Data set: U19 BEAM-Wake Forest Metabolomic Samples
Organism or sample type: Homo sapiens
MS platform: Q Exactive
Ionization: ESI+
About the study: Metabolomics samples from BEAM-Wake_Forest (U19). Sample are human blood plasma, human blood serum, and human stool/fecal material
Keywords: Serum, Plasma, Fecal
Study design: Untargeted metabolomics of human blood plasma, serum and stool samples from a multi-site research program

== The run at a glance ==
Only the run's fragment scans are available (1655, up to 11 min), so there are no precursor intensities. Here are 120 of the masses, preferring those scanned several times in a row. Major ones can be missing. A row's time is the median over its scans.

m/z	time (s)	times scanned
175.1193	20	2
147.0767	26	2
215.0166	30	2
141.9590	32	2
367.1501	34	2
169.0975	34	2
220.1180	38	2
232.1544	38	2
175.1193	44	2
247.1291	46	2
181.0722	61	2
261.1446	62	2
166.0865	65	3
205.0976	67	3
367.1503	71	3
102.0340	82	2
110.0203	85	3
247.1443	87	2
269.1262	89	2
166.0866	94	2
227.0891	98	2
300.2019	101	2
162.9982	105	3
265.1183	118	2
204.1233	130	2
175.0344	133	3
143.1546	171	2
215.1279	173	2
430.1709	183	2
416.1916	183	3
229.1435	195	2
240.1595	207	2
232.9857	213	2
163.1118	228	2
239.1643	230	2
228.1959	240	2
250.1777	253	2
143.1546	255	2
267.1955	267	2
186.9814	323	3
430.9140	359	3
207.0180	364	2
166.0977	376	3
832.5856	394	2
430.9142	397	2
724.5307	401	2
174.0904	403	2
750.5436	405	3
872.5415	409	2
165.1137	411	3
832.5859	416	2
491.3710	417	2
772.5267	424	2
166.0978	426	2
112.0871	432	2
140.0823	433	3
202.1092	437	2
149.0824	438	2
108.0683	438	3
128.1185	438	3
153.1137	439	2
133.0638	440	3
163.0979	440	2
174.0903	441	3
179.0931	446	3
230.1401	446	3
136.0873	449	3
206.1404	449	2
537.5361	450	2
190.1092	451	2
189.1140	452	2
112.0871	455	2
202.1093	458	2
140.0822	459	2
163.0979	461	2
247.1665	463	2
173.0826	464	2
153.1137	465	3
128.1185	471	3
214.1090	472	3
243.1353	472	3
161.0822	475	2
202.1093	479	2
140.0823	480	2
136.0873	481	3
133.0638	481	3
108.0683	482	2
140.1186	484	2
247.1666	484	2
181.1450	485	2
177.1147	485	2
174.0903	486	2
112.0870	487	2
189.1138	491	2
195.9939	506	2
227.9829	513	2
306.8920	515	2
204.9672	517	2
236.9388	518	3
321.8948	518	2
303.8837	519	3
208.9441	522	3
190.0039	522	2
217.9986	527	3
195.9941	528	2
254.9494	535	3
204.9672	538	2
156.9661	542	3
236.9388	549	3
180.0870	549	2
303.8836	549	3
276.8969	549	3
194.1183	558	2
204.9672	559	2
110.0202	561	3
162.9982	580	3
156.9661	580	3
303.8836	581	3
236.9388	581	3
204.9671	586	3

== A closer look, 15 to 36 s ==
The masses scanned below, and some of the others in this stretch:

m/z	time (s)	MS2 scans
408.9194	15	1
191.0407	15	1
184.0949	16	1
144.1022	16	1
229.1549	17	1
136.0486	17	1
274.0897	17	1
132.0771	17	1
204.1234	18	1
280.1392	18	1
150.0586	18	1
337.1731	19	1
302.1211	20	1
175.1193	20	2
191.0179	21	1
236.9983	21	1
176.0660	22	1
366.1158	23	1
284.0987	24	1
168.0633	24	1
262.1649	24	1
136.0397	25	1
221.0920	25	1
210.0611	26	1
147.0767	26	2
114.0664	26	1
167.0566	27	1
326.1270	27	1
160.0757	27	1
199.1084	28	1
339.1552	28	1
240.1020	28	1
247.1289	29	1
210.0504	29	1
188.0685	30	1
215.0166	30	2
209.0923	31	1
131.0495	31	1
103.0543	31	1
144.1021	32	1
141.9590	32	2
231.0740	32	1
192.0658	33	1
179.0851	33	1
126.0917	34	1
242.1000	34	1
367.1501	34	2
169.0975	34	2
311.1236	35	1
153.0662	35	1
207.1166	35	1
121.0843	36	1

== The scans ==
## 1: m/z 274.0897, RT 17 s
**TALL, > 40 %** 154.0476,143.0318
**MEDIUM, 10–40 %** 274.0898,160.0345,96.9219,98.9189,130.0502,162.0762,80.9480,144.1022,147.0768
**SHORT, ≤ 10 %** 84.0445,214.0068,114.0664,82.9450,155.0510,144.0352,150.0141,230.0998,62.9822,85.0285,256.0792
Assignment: Tentatively CC(NC(C=O)C(O)C(O)C(O)CO)C(=O)O (C9H17NO7, [M+Na]+). (p = 0.70).
Structure candidates for C9H17NO7 [M+Na]+, most likely first: CC(NC(C=O)C(O)C(O)C(O)CO)C(=O)O (70%); CC(NC1C(O)OC(CO)C(O)C1O)C(=O)O (in silico) (3%); not listed (27%)
Annotated peaks: 274.0898 precursor; 162.0762 C6H12NO4+; 154.0476 C5H9NNaO3+; 144.1022 C7H14NO2+; 143.0318 C4H8NaO4+; 130.0502 C5H8NO3+; 84.0445 C4H6NO+

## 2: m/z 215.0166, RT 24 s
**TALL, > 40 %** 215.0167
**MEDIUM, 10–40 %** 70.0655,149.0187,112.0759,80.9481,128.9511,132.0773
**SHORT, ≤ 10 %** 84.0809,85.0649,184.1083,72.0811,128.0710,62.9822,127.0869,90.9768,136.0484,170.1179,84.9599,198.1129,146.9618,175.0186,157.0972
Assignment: No confident formula. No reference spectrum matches.

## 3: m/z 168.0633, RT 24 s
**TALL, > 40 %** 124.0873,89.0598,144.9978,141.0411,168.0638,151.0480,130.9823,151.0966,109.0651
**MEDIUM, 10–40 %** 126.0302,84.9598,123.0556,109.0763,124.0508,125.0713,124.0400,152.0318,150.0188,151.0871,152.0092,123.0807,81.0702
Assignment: The ion is C6H11NNaO3+. Another ion of the same compound would help confirm this. Much of the strong signal is not assigned to this ion.

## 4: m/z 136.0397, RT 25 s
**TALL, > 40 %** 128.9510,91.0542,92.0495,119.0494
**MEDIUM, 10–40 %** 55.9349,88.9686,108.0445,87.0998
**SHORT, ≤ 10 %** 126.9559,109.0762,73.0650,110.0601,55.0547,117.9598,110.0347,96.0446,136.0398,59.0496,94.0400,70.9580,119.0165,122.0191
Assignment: Ion formula probably C7H6NO2+. This scan alone may not settle the call. Much of the strong signal is not assigned to this ion.

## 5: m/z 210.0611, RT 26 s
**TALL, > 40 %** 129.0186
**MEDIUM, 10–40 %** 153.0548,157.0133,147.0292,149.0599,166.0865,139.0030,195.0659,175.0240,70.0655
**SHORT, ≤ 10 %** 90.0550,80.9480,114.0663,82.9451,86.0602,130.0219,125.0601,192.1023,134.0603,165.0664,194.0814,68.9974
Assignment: [M+NH4]+ of C6H8O7, probably Citric acid, O=C(O)CC(O)(CC(=O)O)C(=O)O. (p = 0.71). Likely class: Carboxylic acids and derivatives.
Structure candidates for C6H8O7 [M+NH4]+, most likely first: Citric acid, O=C(O)CC(O)(CC(=O)O)C(=O)O (71%); 2-(dioxiran-3-ylmethyl)-2-hydroxybutanedioic acid, O=C(O)CC(O)(CC1OO1)C(=O)O (9%); not listed (20%)
Annotated peaks: 175.0240 C6H7O6+ (H2O + NH3 lost); 157.0133 C6H5O5+ (2 H2O + NH3 lost); 147.0292 C5H7O5+ (CH5NO2 lost); 129.0186 C5H5O4+

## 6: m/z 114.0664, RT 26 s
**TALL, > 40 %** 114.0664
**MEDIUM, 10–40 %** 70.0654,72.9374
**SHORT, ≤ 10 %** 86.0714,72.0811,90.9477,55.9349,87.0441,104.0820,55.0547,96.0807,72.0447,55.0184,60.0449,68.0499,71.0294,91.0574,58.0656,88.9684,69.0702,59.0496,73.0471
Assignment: The ion is C4H8N3O+.

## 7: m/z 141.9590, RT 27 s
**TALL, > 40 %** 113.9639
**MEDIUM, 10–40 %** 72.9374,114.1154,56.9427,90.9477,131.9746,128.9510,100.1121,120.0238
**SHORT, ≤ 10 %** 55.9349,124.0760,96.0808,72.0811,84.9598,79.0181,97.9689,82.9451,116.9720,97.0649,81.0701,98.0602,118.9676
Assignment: Likely inorganic or metal-containing ion. (p = 0.80)

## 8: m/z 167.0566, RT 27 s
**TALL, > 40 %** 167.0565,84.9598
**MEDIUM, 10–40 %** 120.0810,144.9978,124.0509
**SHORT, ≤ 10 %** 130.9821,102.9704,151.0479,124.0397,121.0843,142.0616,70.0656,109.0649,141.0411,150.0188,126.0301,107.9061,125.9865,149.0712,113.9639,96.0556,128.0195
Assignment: The ion is C6H7N4O2+. This scan alone may not settle the call.

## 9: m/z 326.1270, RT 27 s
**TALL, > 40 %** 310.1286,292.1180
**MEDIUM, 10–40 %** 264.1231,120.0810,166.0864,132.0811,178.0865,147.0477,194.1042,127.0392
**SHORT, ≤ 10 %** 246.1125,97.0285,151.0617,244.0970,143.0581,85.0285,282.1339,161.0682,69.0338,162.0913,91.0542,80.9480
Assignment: The ion is C12H24NO7S+. This scan alone may not settle the call.

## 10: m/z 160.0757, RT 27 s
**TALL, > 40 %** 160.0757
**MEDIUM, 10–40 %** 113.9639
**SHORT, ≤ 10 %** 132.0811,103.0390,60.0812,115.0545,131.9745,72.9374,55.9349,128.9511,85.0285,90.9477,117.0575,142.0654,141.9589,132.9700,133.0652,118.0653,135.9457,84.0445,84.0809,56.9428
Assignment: The ion is C10H10NO+.

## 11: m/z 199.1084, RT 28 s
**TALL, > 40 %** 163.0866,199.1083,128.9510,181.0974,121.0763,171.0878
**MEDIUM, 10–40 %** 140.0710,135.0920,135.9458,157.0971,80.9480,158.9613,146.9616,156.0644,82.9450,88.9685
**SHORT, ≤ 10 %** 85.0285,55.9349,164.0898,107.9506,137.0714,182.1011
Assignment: Likely formula C9H14N2O3 ([M+H]+, ion C9H15N2O3+). (p = 0.88).
Structure candidates for C9H14N2O3 [M+H]+, most likely first: 2-Methyl-3-(2',3',4'-trihydroxybutyl)pyrazine, Cc1nccnc1CC(O)C(O)CO (25%); 4-(6-methylpyrazin-2-yl)butane-1,2,3-triol, Cc1cncc(CC(O)C(O)CO)n1 (17%); not listed (58%)
Annotated peaks: 199.1083 precursor; 181.0974 C9H13N2O2+ (H2O lost); 163.0866 C9H11N2O+ (2 H2O lost); 157.0971 C7H13N2O2+ (C2H2O lost); 140.0710 C7H10NO2+ (C2H5NO lost); 137.0714 C7H9N2O+ (C2H6O2 lost); 135.0920 C8H11N2+ (CH2O2 + H2O lost); 121.0763 C7H9N2+ (C2H6O3 lost); 85.0285 C4H5O2+

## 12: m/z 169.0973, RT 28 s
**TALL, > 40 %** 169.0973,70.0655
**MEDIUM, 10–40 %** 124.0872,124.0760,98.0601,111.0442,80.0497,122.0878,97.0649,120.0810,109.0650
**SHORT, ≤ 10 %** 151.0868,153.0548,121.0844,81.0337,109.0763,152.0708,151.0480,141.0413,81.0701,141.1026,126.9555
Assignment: Likely formula C8H12N2O2 ([M+H]+, ion C8H13N2O2+). (p = 0.73).
Structure candidates for C8H12N2O2 [M+H]+, most likely first: Cyclo(-Ala-Pro), CC1N=C(O)C2CCCN2C1=O (20%); N-prop-2-enoylpyrrolidine-2-carboxamide, C=CC(=O)NC(=O)C1CCCN1 (4%); not listed (76%)
Annotated peaks: 169.0973 precursor; 152.0708 C8H10NO2+ (NH3 lost); 151.0868 C8H11N2O+ (H2O lost); 141.1026 C7H13N2O+ (CO lost); 124.0760 C7H10NO+ (CH3NO lost); 111.0442 C6H7O2+ (C2H6N2 lost); 109.0763 C6H9N2+ (C2H4O2 lost); 109.0650 C7H9O+ (CH4N2O lost); 98.0601 C5H8NO+ (C3H5NO lost); 97.0649 C6H9O+ (C2H4N2O lost); 81.0701 C6H9+ (C2H4N2O2 lost); 81.0337 C5H5O+ (C3H8N2O lost); 80.0497 C5H6N+ (C3H7NO2 lost); 70.0655 C4H8N+ (C4H5NO2 lost)

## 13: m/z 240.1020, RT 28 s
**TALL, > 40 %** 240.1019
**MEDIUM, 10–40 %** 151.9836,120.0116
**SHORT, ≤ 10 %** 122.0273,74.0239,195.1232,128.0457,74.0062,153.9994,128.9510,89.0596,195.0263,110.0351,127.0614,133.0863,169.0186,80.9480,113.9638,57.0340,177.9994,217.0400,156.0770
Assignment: Fragments with one fitting formula: 89.0596 C4H9O2+, 74.0239 C2H4NO2+. No confident formula. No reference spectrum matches.

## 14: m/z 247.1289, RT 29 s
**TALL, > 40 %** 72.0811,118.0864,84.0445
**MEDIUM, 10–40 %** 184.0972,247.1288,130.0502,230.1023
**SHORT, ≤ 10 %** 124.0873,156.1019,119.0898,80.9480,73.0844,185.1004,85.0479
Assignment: [M+H]+ of C10H18N2O5, probably gamma-glutamylvaline, CC(C)C(NC(=O)CCC(N)C(=O)O)C(=O)O. (p = 0.70). Likely class: Carboxylic acids and derivatives.
Structure candidates for C10H18N2O5 [M+H]+, most likely first: gamma-glutamylvaline, CC(C)C(NC(=O)CCC(N)C(=O)O)C(=O)O (70%); 2-amino-5-[[(1S)-1-carboxybutyl]amino]-5-oxopentanoic acid, CCCC(NC(=O)CCC(N)C(=O)O)C(=O)O (4%); not listed (26%)
Annotated peaks: 247.1288 precursor; 230.1023 C10H16NO5+ (NH3 lost); 184.0972 C9H14NO3+ (CH5NO2 lost); 156.1019 C8H14NO2+ (C2H5NO3 lost); 130.0502 C5H8NO3+; 118.0864 C5H12NO2+; 84.0445 C4H6NO+; 72.0811 C4H10N+ valine immonium

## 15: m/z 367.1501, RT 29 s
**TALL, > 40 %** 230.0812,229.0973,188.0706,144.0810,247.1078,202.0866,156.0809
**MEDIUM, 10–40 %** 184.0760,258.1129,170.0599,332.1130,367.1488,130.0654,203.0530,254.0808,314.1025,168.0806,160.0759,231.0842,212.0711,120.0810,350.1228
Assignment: Mass differences fit NH3 to 350.1228, H2O + NH3 to 332.1130. Tentative formulas, best first: C17H23N2O7+, score 0.92. The first would be C17H22N2O7 as [M+H]+. Assuming C17H23N2O7+: peaks explained: 332.1130 C17H18NO6+, 314.1025 C17H16NO5+, 258.1129 C15H16NO3+, 254.0808 C15H12NO3+, 247.1078 C13H15N2O3+, 230.0812 C13H12NO3+, 229.0973 C13H13N2O2+, 202.0866 C12H12NO2+, 188.0706 C11H10NO2+, 184.0760 C12H10NO+, 170.0599 C11H8NO+, 168.0806 C12H10N+, 160.0759 C10H10NO+, 156.0809 C11H10N+, 144.0810 C10H10N+, 130.0654 C9H8N+, 120.0810 C8H10N+. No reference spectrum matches.

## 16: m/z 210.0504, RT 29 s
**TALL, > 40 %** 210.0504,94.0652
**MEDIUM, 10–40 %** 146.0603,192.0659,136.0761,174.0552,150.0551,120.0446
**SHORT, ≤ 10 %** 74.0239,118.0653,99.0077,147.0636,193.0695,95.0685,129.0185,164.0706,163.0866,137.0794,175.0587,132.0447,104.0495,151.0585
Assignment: Fragments with one fitting formula: 129.0185 C5H5O4+, 99.0077 C4H3O3+, 74.0239 C2H4NO2+. No confident formula. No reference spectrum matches.

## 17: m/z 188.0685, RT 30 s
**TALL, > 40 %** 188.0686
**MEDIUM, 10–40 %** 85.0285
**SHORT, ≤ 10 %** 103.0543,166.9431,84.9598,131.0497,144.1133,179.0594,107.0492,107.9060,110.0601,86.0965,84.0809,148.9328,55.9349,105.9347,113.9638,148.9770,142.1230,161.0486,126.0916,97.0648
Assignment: Ion formula probably C9H11NNaO2+. Another ion of the same compound would help confirm this.

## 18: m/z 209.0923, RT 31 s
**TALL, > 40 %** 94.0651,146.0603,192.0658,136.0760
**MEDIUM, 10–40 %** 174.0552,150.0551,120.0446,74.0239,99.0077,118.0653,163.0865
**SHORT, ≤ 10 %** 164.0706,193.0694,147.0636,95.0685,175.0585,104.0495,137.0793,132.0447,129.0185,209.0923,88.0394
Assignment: [M+H]+ of Kynurenine (C10H12N2O3); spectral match. Nc1ccccc1C(=O)CC(N)C(=O)O. Compound class: Organic oxygen compounds > Organooxygen compounds.
Annotated peaks: 209.0923 precursor; 192.0658 C10H10NO3+ (NH3 lost); 174.0552 C10H8NO2+ (H2O + NH3 lost); 164.0706 C9H10NO2+ (CH3NO lost); 163.0865 C9H11N2O+ (CH2O2 lost); 150.0551 C8H8NO2+ (C2H5NO lost); 146.0603 C9H8NO+ (CH5NO2 lost); 136.0760 C8H10NO+ (C2H3NO2 lost); 132.0447 C8H6NO+ (C2H7NO2 lost); 120.0446 C7H6NO+ (C3H7NO2 lost); 118.0653 C8H8N+ (C2H5NO3 lost); 104.0495 C7H6N+; 99.0077 C4H3O3+; 94.0651 C6H8N+; 88.0394 C3H6NO2+; 74.0239 C2H4NO2+

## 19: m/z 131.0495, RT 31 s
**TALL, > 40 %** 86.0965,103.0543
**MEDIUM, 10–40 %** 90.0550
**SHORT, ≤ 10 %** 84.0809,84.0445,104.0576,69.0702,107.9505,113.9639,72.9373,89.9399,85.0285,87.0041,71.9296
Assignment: Mass differences fit CO to 103.0543. Fragments with one fitting formula: 103.0543 C8H7+. No confident formula. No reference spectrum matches.

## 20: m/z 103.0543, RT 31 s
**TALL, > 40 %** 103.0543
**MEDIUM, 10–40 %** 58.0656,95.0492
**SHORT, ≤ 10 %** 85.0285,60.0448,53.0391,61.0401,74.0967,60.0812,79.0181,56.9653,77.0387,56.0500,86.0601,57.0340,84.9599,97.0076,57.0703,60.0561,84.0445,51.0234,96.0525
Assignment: Ion formula probably C8H7+. Another ion of the same compound would help confirm this.

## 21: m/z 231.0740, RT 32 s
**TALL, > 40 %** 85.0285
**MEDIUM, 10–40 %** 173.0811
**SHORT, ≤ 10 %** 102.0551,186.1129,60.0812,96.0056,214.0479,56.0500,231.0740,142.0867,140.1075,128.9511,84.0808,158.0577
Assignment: Appears at about the same time as scan 18, and the two masses fit one molecule, C10H12N2O3, as [M+H]+ there and [M+Na]+ here. [M+Na]+ of C10H12N2O3, probably Kynurenine, Nc1ccccc1C(=O)CC(N)C(=O)O. (p = 0.84).
Structure candidates for C10H12N2O3 [M+Na]+, most likely first: Kynurenine, Nc1ccccc1C(=O)CC(N)C(=O)O (84%); not listed (16%)
Annotated peaks: 231.0740 precursor; 214.0479 C10H9NNaO3+ (NH3 lost); 173.0811 C9H12NNaO+•; 102.0551 C4H8NO2+; 96.0056 C2H3NNaO2+; 85.0285 C4H5O2+; 56.0500 C3H6N+

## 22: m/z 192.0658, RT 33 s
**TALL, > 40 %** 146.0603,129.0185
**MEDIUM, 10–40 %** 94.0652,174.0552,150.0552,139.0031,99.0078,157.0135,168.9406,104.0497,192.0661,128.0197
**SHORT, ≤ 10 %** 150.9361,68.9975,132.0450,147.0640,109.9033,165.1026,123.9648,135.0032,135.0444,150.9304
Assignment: Appears at about the same time as scan 18, and the two masses fit one molecule, C10H12N2O3, as [M+H]+ there and [M+H-NH3]+ here. The ion is then C10H10NO3+.
Annotated peaks: 192.0661 precursor; 174.0552 C10H8NO2+ (H2O lost); 150.0552 C8H8NO2+ (C2H2O lost); 146.0603 C9H8NO+ (CH2O2 lost); 135.0444 C8H7O2+ (C2H3NO lost); 132.0450 C8H6NO+ (C2H4O2 lost); 104.0497 C7H6N+ (C3H4O3 lost); 99.0078 C4H3O3+ (C6H7N lost); 94.0652 C6H8N+ (C4H2O3 lost); 68.9975 C3HO2+

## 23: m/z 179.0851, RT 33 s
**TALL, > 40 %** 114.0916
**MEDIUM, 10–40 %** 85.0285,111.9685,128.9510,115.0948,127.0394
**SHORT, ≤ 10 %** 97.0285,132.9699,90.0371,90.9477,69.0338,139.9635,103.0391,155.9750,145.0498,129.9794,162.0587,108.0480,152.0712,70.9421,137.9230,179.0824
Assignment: Ion formula probably C6H15N2O2S+. Another ion of the same compound would help confirm this. (p = 0.55).
Annotated peaks: 114.0916 C6H12NO+ (H3NOS lost); 97.0285 C5H5O2+; 90.0371 C3H8NS+ (C3H7NO2 lost); 85.0285 C4H5O2+; 69.0338 C4H5O+

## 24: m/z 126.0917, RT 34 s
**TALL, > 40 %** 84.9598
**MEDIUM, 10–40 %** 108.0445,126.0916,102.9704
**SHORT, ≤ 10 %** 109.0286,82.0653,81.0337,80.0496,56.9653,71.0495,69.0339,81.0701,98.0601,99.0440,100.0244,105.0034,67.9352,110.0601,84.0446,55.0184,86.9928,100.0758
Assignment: The ion is C7H12NO+. This scan alone may not settle the call. Much of the strong signal is not assigned to this ion.

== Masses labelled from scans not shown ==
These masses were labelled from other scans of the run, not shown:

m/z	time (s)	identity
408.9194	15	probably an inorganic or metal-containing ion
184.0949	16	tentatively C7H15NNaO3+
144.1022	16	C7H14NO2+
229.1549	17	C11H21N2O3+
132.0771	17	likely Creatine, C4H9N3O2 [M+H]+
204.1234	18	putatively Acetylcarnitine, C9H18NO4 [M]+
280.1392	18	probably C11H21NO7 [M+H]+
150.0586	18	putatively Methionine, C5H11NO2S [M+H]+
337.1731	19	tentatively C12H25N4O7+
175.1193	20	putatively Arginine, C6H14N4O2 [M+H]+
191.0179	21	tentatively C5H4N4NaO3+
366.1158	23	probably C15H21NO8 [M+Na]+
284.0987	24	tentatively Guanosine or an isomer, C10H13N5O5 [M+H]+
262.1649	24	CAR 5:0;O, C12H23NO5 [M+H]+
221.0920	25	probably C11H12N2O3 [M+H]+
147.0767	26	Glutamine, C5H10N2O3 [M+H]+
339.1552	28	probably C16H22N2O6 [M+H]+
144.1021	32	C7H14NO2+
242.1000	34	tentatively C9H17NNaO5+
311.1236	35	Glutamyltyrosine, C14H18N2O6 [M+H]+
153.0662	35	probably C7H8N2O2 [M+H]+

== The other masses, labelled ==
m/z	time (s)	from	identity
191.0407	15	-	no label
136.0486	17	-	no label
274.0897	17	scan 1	tentatively CC(NC(C=O)C(O)C(O)C(O)CO)C(=O)O, C9H17NO7 [M+Na]+
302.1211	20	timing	probably [M+Na]+ of the molecule that gives 280.1392 (C11H21NO7)
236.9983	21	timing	probably [M+2Na-H]+ of the molecule that gives 210.0611 (likely Citric acid)
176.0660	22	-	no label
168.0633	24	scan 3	probably C6H11NNaO3+ (the spectrum may be mixed)
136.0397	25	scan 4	tentatively C7H6NO2+ (the spectrum may be mixed)
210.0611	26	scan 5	likely Citric acid, C6H8O7 [M+NH4]+
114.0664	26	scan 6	probably C4H8N3O+
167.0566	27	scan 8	probably C6H7N4O2+
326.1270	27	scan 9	probably C12H24NO7S+
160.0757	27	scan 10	probably C10H10NO+
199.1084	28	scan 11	probably C9H14N2O3 [M+H]+
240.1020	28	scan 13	no label
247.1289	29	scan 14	likely gamma-glutamylvaline, C10H18N2O5 [M+H]+
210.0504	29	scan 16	no label
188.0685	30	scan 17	tentatively C9H11NNaO2+
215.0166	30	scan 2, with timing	probably [M+Na]+ of the molecule that gives 210.0611 (likely Citric acid)
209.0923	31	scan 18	putatively Kynurenine, C10H12N2O3 [M+H]+
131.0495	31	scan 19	no label
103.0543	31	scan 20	tentatively C8H7+
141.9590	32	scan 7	probably an inorganic or metal-containing ion
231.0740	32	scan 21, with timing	probably [M+Na]+ of the molecule that gives 209.0923 (putatively Kynurenine)
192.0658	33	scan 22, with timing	probably [M+H-NH3]+ of the molecule that gives 209.0923 (putatively Kynurenine)
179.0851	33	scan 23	tentatively C6H15N2O2S+
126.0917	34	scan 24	probably C7H12NO+ (the spectrum may be mixed)
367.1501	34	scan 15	no label
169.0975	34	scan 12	probably C8H12N2O2 [M+H]+
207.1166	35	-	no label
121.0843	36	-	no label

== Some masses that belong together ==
- At 18 s, 2 masses probably come from one molecule, C11H21NO7: 280.1392 [M+H]+ and 302.1211 [M+Na]+.
- At 26 s, 3 masses probably come from one molecule, likely Citric acid (C6H8O7): 210.0611 [M+NH4]+, 215.0166 [M+Na]+ and 236.9983 [M+2Na-H]+.
- At 31 s, 3 masses probably come from one molecule, putatively Kynurenine (C10H12N2O3): 209.0923 [M+H]+, 231.0740 [M+Na]+ and 192.0658 [M+H-NH3]+.